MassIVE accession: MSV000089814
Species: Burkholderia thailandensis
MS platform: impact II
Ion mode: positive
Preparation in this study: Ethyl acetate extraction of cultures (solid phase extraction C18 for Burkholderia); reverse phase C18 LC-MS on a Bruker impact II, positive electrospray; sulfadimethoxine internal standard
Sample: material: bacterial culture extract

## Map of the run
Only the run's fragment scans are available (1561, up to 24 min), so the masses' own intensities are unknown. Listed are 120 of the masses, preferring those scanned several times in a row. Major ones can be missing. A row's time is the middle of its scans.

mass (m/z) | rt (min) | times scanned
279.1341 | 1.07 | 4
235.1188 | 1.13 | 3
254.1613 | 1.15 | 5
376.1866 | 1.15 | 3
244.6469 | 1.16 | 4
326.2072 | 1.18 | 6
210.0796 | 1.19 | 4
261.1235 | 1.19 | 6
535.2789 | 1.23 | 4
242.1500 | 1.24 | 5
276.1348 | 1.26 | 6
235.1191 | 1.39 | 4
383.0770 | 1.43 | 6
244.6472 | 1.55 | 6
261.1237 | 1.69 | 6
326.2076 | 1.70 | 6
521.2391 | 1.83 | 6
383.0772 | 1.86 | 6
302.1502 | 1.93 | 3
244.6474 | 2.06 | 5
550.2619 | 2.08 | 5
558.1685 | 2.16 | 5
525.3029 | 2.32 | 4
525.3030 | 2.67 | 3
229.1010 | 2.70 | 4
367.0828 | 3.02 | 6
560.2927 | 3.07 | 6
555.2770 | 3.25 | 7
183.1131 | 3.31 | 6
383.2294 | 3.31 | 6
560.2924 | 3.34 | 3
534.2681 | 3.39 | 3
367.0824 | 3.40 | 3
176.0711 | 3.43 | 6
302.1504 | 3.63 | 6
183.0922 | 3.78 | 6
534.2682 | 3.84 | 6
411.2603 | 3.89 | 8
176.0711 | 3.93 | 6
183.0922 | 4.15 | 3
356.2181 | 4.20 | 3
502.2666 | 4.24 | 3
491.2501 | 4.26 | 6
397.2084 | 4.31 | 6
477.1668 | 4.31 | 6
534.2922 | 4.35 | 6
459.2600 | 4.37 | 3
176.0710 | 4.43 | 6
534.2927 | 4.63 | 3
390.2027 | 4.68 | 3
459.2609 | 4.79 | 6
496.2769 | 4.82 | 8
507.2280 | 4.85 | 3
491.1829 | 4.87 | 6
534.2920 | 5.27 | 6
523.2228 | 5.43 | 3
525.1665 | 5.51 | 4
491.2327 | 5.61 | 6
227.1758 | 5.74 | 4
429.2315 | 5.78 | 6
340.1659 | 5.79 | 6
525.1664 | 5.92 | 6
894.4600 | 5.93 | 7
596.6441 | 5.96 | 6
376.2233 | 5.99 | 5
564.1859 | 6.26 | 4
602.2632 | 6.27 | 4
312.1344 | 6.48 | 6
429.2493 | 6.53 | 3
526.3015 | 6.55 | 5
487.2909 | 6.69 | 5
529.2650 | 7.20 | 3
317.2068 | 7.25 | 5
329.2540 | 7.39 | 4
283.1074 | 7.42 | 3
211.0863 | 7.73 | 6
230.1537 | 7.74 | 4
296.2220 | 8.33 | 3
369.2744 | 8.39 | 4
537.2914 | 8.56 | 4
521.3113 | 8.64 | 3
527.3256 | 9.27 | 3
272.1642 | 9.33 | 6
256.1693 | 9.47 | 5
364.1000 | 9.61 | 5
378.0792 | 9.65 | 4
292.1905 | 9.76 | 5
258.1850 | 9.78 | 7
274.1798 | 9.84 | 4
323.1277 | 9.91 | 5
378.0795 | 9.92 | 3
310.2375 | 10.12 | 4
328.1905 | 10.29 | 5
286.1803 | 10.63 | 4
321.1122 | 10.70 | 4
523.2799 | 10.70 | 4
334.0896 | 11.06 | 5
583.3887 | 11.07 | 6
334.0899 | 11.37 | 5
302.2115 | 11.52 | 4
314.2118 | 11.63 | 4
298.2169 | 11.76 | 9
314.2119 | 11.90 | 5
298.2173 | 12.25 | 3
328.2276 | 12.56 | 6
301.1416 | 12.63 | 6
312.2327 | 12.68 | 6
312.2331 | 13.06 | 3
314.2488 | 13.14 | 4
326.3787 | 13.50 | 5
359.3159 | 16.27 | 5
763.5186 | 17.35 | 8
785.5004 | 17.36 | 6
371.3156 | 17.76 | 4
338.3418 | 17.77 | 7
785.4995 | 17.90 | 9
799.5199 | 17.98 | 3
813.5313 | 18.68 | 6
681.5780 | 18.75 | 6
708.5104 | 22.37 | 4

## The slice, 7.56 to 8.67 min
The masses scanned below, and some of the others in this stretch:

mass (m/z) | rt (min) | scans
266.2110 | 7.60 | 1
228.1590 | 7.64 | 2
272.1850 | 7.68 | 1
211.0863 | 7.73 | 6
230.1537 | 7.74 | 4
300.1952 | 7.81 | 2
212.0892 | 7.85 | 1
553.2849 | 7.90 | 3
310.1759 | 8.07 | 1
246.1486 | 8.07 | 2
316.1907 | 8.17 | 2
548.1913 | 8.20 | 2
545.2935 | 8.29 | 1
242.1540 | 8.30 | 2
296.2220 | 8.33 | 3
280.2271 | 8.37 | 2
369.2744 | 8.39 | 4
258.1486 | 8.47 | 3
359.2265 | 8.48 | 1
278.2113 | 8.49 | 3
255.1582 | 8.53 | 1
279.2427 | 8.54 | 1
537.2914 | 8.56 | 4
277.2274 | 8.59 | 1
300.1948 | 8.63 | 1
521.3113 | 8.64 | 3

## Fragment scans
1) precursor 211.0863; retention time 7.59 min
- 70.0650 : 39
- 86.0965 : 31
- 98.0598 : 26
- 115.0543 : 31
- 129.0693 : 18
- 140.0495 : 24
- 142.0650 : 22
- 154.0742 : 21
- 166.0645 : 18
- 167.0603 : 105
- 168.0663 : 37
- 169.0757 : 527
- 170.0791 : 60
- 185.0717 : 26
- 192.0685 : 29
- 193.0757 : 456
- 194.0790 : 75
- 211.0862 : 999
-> Losses: H2O (water) to 193.0757, C2H2 (acetylene) to 185.0717. Formula C13H10N2O, ion [M+H]+. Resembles 1-acetyl beta carboline (c1(C(C)=O)nccc2c1[nH]c1ccccc12) but not peak for peak; possibly an isomer. Belongs to Alkaloids and derivatives > Harmala alkaloids.

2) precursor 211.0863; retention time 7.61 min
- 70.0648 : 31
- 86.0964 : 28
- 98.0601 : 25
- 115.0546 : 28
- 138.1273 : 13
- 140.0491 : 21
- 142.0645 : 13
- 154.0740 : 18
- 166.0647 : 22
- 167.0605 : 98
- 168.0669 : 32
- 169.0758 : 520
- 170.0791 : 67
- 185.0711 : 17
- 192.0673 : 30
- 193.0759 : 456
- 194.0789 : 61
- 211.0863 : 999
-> 1-acetyl beta carboline, C13H10N2O, [M+H]+, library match (level 2). SMILES CC(=O)c1nccc2c1[nH]c1ccccc12. Class: Alkaloids and derivatives / Harmala alkaloids.

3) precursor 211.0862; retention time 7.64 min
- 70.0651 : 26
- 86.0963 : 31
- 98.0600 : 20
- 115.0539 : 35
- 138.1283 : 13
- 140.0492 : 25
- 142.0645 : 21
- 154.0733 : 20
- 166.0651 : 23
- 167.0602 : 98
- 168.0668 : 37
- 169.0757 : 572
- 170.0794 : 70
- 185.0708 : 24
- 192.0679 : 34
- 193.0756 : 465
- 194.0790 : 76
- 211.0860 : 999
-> Assigned product ions: 193.0756 C13H9N2+, 169.0757 C11H9N2+, 167.0602 C11H7N2+. Putatively 1-acetyl beta carboline (C13H10N2O, [M+H]+): CC(=O)c1nccc2c1[nH]c1ccccc12 Stereochemistry is not determined. (Harmala alkaloids)

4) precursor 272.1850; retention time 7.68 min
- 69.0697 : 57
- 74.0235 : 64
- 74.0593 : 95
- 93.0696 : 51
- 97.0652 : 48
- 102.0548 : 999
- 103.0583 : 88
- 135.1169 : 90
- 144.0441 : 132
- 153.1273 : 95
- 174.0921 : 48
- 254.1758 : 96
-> Neutral losses: H2O (water) to 254.1758. [M+H]+ of 3-hydroxy-C10-homoserine lactone (C14H25NO4); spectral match. CCCCCCCC(O)CC(=O)NC1CCOC1=O No standard was run, so an isomer is possible. (Organic acids and derivatives > Carboxylic acids and derivatives)

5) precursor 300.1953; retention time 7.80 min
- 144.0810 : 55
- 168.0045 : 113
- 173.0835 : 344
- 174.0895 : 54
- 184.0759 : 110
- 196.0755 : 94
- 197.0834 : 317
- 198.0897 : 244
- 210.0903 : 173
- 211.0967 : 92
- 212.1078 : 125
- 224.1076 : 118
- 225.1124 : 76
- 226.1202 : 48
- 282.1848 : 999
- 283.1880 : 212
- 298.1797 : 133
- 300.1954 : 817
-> Assigned ions: 282.1848 C19H24NO+, 212.1078 C14H14NO+, 184.0759 C12H10NO+, 144.0810 C10H10N+. C19H26NO2+; most likely C19H25NO2 as [M+H]+. No structure assigned. (p = 0.94) Likely class: Quinolines and derivatives.

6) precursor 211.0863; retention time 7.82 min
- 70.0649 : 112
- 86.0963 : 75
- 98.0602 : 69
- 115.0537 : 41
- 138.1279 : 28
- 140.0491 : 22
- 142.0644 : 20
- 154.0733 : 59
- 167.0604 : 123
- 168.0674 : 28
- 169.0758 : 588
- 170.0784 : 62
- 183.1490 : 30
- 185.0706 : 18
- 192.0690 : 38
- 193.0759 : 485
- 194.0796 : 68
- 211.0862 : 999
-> Assigned ions: 193.0759 C13H9N2+, 169.0758 C11H9N2+, 167.0604 C11H7N2+. Best structure, with high confidence: 1-acetyl beta carboline, CC(=O)c1nccc2c1[nH]c1ccccc12 (C13H10N2O, [M+H]+). (p = 0.94). Likely class: Harmala alkaloids.
Candidates for C13H10N2O [M+H]+, with the chance of each: 1-acetyl beta carboline, CC(=O)c1nccc2c1[nH]c1ccccc12: 0.94; something else: 0.06

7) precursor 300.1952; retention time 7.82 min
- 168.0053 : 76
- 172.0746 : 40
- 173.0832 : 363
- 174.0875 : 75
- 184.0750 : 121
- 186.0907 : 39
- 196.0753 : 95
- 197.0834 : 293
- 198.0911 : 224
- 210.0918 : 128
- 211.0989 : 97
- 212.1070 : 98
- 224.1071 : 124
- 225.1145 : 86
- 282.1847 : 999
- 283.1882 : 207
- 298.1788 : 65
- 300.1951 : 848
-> Assigned ions: 282.1847 C19H24NO+, 212.1070 C14H14NO+, 198.0911 C13H12NO+, 184.0750 C12H10NO+. C19H26NO2+; most likely C19H25NO2 as [M+H]+. No structure assigned. (p = 0.95) Likely class: Quinolines and derivatives.

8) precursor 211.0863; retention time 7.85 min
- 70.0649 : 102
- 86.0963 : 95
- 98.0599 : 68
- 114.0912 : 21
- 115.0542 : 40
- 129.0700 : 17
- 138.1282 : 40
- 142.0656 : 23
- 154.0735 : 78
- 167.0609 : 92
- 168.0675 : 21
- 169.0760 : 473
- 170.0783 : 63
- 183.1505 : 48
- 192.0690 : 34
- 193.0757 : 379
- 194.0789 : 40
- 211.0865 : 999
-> Fragment formulas: 193.0757 C13H9N2+, 169.0760 C11H9N2+, 167.0609 C11H7N2+, 115.0542 C9H7+. Best structure, with high confidence: 1-acetyl beta carboline, CC(=O)c1nccc2c1[nH]c1ccccc12 (C13H10N2O, [M+H]+). (p = 0.93). Likely class: Harmala alkaloids.
Candidates for C13H10N2O [M+H]+, with the chance of each: 1-acetyl beta carboline, CC(=O)c1nccc2c1[nH]c1ccccc12: 0.93; something else: 0.07

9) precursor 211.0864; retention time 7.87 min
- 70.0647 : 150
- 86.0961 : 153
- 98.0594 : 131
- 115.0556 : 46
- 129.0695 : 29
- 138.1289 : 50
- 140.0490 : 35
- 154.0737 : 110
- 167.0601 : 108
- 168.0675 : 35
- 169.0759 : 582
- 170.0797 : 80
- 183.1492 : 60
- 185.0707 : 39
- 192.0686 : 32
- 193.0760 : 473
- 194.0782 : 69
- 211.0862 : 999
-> Losses: H2O (water) to 193.0760, C2H2 (acetylene) to 185.0707. Level 3: C13H10N2O | [M+H]+ | 1-acetyl beta carboline or isomer | CC(=O)c1nccc2c1[nH]c1ccccc12. (Harmala alkaloids)

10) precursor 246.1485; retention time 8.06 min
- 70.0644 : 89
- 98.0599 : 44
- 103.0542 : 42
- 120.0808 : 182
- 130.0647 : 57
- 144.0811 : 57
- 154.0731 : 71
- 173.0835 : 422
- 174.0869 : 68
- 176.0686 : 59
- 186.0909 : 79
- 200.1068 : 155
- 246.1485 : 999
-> Assigned ions: 200.1068 C13H14NO+, 120.0808 C8H10N+, 70.0644 C4H8N+. C15H20NO2+; most likely C15H19NO2 as [M+H]+. No structure assigned. (p = 0.96) Likely class: Quinolines and derivatives.

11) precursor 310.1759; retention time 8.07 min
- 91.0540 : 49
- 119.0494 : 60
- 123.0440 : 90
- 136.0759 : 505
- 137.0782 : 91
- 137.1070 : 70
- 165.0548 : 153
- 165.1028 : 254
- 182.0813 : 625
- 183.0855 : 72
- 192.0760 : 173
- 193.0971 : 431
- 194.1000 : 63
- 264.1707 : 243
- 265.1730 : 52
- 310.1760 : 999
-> Losses from the precursor: CH2O2 to 264.1707. Best ion formula, uncertain: C15H24N3O4+. The call may need more than this one scan. (p = 0.69)

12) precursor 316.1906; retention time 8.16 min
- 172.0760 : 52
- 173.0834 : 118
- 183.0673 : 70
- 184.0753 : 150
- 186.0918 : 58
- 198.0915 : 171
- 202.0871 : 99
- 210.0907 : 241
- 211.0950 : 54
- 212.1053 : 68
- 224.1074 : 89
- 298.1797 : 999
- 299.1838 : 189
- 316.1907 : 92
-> Assigned product ions: 298.1797 C19H24NO2+, 198.0915 C13H12NO+. C19H26NO3+; most likely C19H25NO3 as [M+H]+. No structure assigned. (p = 0.91)

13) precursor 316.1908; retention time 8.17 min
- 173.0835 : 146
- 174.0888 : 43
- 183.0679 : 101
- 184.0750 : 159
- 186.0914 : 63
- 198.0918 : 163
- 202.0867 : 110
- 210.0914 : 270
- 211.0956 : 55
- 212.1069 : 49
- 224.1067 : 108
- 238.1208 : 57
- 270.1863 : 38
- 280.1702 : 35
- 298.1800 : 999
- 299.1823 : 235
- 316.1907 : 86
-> Fragments: 298.1800 C19H24NO2+, 212.1069 C14H14NO+, 202.0867 C12H12NO2+, 198.0918 C13H12NO+, 186.0914 C12H12NO+, 184.0750 C12H10NO+. C19H26NO3+; most likely C19H25NO3 as [M+H]+. No structure assigned. (p = 0.92)

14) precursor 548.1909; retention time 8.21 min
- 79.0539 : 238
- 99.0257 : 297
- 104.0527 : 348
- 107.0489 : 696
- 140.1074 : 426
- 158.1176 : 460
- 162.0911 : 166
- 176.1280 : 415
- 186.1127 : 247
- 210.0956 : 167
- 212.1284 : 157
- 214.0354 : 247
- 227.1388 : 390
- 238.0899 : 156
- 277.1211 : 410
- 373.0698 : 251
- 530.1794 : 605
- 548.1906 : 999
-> Fragment formulas: 530.1794 C23H36N3O5S3+, 158.1176 C8H16NO2+, 140.1074 C8H14NO+, 107.0489 C7H7O+. C23H38N3O6S3+; most likely C23H37N3O6S3 as [M+H]+. No structure assigned. (p = 0.98) Likely class: Peptidomimetics.

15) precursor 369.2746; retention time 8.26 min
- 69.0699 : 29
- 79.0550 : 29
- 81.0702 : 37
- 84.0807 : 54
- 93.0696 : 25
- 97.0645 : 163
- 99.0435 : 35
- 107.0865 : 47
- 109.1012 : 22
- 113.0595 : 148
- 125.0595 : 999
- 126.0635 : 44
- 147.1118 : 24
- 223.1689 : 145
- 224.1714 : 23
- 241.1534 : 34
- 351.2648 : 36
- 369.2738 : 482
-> Assigned ions: 125.0595 C7H9O2+, 113.0595 C6H9O2+, 97.0645 C6H9O+. C20H37N2O4+; most likely C20H36N2O4 as [M+H]+. No structure assigned. (p = 0.77)

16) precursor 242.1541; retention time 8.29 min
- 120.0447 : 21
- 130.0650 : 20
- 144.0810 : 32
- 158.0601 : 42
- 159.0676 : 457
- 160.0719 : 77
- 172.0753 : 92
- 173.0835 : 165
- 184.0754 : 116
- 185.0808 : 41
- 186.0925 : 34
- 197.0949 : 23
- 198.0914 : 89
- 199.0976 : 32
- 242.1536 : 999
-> Assigned product ions: 184.0754 C12H10NO+, 172.0753 C11H10NO+. Composition C16H20NO+; not identified further. (p = 1.00) Likely class: Quinolines and derivatives.

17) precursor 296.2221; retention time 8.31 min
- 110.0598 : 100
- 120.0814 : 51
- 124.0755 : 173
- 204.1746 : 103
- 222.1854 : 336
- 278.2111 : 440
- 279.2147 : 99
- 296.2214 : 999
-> Assigned ions: 278.2111 C17H28NO2+, 222.1854 C14H24NO+. Best ion formula, uncertain: C17H30NO3+. (p = 0.59)

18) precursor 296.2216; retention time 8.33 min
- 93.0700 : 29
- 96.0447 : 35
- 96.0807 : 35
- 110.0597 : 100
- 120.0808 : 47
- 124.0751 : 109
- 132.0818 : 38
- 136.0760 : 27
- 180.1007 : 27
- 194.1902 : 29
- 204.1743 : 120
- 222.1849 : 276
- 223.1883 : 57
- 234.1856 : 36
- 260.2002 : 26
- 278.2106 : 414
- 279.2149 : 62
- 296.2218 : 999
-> Peaks explained: 278.2106 C17H28NO2+, 222.1849 C14H24NO+, 204.1743 C14H22N+. Composition C17H30NO3+; not identified further. (p = 0.99)

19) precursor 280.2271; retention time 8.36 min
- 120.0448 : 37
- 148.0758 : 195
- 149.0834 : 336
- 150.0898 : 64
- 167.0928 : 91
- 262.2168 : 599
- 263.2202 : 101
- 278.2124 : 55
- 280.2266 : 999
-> Fragments: 262.2168 C17H28NO+, 148.0758 C9H10NO+, 120.0448 C7H6NO+. C17H30NO2+; most likely C17H29NO2 as [M+H]+. No structure assigned. (p = 0.88)

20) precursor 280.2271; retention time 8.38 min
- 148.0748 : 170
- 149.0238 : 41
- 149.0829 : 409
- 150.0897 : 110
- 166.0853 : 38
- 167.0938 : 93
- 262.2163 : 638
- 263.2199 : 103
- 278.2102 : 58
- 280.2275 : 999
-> Losses from the precursor: H2O to 262.2163. C17H30NO2+; most likely C17H29NO2 as [M+H]+. No structure assigned. (p = 0.88)

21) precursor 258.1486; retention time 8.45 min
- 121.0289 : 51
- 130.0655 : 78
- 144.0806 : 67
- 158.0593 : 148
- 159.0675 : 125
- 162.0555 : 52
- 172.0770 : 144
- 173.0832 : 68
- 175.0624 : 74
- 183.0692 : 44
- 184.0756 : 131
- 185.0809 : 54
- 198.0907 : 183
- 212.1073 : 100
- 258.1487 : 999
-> Peaks explained: 212.1073 C14H14NO+, 198.0907 C13H12NO+, 184.0756 C12H10NO+, 172.0770 C11H10NO+, 158.0593 C10H8NO+, 130.0655 C9H8N+. Level 4: C16H19NO2 | [M+H]+.

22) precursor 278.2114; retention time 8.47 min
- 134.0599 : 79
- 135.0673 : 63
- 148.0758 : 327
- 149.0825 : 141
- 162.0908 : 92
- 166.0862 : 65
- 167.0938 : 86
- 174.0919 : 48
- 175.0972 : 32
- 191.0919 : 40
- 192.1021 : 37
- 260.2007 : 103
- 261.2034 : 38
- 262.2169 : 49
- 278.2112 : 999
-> Fragments: 260.2007 C17H26NO+, 162.0908 C10H12NO+, 148.0758 C9H10NO+, 134.0599 C8H8NO+. Composition C17H28NO2+; not identified further. (p = 1.00)

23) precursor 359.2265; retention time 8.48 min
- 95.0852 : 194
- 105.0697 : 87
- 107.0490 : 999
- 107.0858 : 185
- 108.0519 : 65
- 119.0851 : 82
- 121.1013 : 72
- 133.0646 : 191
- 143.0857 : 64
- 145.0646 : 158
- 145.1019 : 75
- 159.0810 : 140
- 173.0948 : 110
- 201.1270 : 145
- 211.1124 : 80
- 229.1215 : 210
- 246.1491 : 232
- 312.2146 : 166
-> Best ion formula, uncertain: C16H31N4O5+. The call may need more than this one scan. (p = 0.53)

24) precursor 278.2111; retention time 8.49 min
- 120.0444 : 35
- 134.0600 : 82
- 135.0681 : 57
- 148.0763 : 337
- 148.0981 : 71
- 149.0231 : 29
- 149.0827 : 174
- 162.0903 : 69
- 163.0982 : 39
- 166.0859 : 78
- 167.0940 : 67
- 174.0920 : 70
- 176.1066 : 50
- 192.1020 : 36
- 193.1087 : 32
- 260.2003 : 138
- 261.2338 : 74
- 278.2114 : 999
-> Fragments: 260.2003 C17H26NO+, 192.1020 C11H14NO2+, 176.1066 C11H14NO+, 166.0859 C9H12NO2+, 148.0763 C9H10NO+, 134.0600 C8H8NO+. C17H28NO2+; most likely C17H27NO2 as [M+H]+. No structure assigned. (p = 0.85)

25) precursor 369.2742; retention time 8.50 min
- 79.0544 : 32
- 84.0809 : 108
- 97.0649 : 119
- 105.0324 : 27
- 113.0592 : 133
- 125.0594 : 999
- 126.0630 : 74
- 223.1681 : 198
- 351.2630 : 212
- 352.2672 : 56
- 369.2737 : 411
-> Peaks explained: 351.2630 C20H35N2O3+, 125.0594 C7H9O2+, 113.0592 C6H9O2+, 97.0649 C6H9O+. C20H37N2O4+; most likely C20H36N2O4 as [M+H]+. No structure assigned. (p = 0.77)

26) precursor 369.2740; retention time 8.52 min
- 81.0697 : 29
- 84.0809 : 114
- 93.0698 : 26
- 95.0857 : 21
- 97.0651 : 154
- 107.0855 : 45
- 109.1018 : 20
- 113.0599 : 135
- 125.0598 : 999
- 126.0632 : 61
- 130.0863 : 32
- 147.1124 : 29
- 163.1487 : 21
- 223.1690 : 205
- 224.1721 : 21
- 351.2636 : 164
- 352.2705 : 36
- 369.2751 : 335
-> Assigned ions: 223.1690 C14H23O2+, 125.0598 C7H9O2+. C20H37N2O4+; most likely C20H36N2O4 as [M+H]+. No structure assigned. (p = 0.77)

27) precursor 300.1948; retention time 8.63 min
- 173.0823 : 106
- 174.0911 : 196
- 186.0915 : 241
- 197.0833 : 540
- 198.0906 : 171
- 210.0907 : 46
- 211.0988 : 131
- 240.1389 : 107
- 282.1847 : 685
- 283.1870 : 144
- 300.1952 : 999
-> Fragment formulas: 282.1847 C19H24NO+, 240.1389 C16H18NO+, 198.0906 C13H12NO+, 186.0915 C12H12NO+, 174.0911 C11H12NO+. C19H26NO2+; most likely C19H25NO2 as [M+H]+. No structure assigned. (p = 0.98). Likely class: Quinolines and derivatives.
Candidates for C19H25NO2 [M+H]+, with the chance of each: 2-[(E)-1-hydroxynon-2-enyl]-3-methyl-1H-quinolin-4-one, CCCCCCC=CC(O)c1[nH]c2ccccc2c(=O)c1C: 0.33; something else: 0.67

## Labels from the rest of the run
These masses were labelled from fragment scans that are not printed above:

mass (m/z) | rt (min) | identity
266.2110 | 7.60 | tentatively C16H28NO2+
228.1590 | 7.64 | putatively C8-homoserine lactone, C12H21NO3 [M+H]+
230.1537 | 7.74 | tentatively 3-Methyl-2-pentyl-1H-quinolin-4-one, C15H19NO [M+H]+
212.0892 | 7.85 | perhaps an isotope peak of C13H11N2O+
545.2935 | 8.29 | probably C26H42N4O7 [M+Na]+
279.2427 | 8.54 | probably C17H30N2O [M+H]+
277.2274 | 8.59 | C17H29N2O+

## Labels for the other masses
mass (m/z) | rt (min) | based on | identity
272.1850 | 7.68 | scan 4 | putatively 3-hydroxy-C10-homoserine lactone, C14H25NO4 [M+H]+
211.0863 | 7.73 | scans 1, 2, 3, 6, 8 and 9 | putatively 1-acetyl beta carboline, C13H10N2O [M+H]+
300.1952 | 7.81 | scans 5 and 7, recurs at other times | probably C19H25NO2 [M+H]+ (perhaps background, or a peak's tail)
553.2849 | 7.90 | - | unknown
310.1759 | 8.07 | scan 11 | tentatively C15H24N3O4+
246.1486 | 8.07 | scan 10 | probably C15H19NO2 [M+H]+
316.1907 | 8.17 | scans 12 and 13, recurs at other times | probably C19H25NO3 [M+H]+ (perhaps background, or a peak's tail)
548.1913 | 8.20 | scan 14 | probably C23H37N3O6S3 [M+H]+
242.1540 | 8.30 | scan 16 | C16H20NO+
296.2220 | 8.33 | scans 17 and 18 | tentatively C17H30NO3+
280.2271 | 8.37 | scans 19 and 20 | probably C17H29NO2 [M+H]+
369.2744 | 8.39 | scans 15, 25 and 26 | probably C20H36N2O4 [M+H]+
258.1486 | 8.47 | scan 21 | probably C16H19NO2 [M+H]+
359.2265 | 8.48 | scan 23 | tentatively C16H31N4O5+
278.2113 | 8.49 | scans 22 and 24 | probably C17H27NO2 [M+H]+
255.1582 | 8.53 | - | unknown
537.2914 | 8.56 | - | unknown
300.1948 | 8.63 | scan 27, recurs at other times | probably C19H25NO2 [M+H]+ (perhaps background, or a peak's tail)
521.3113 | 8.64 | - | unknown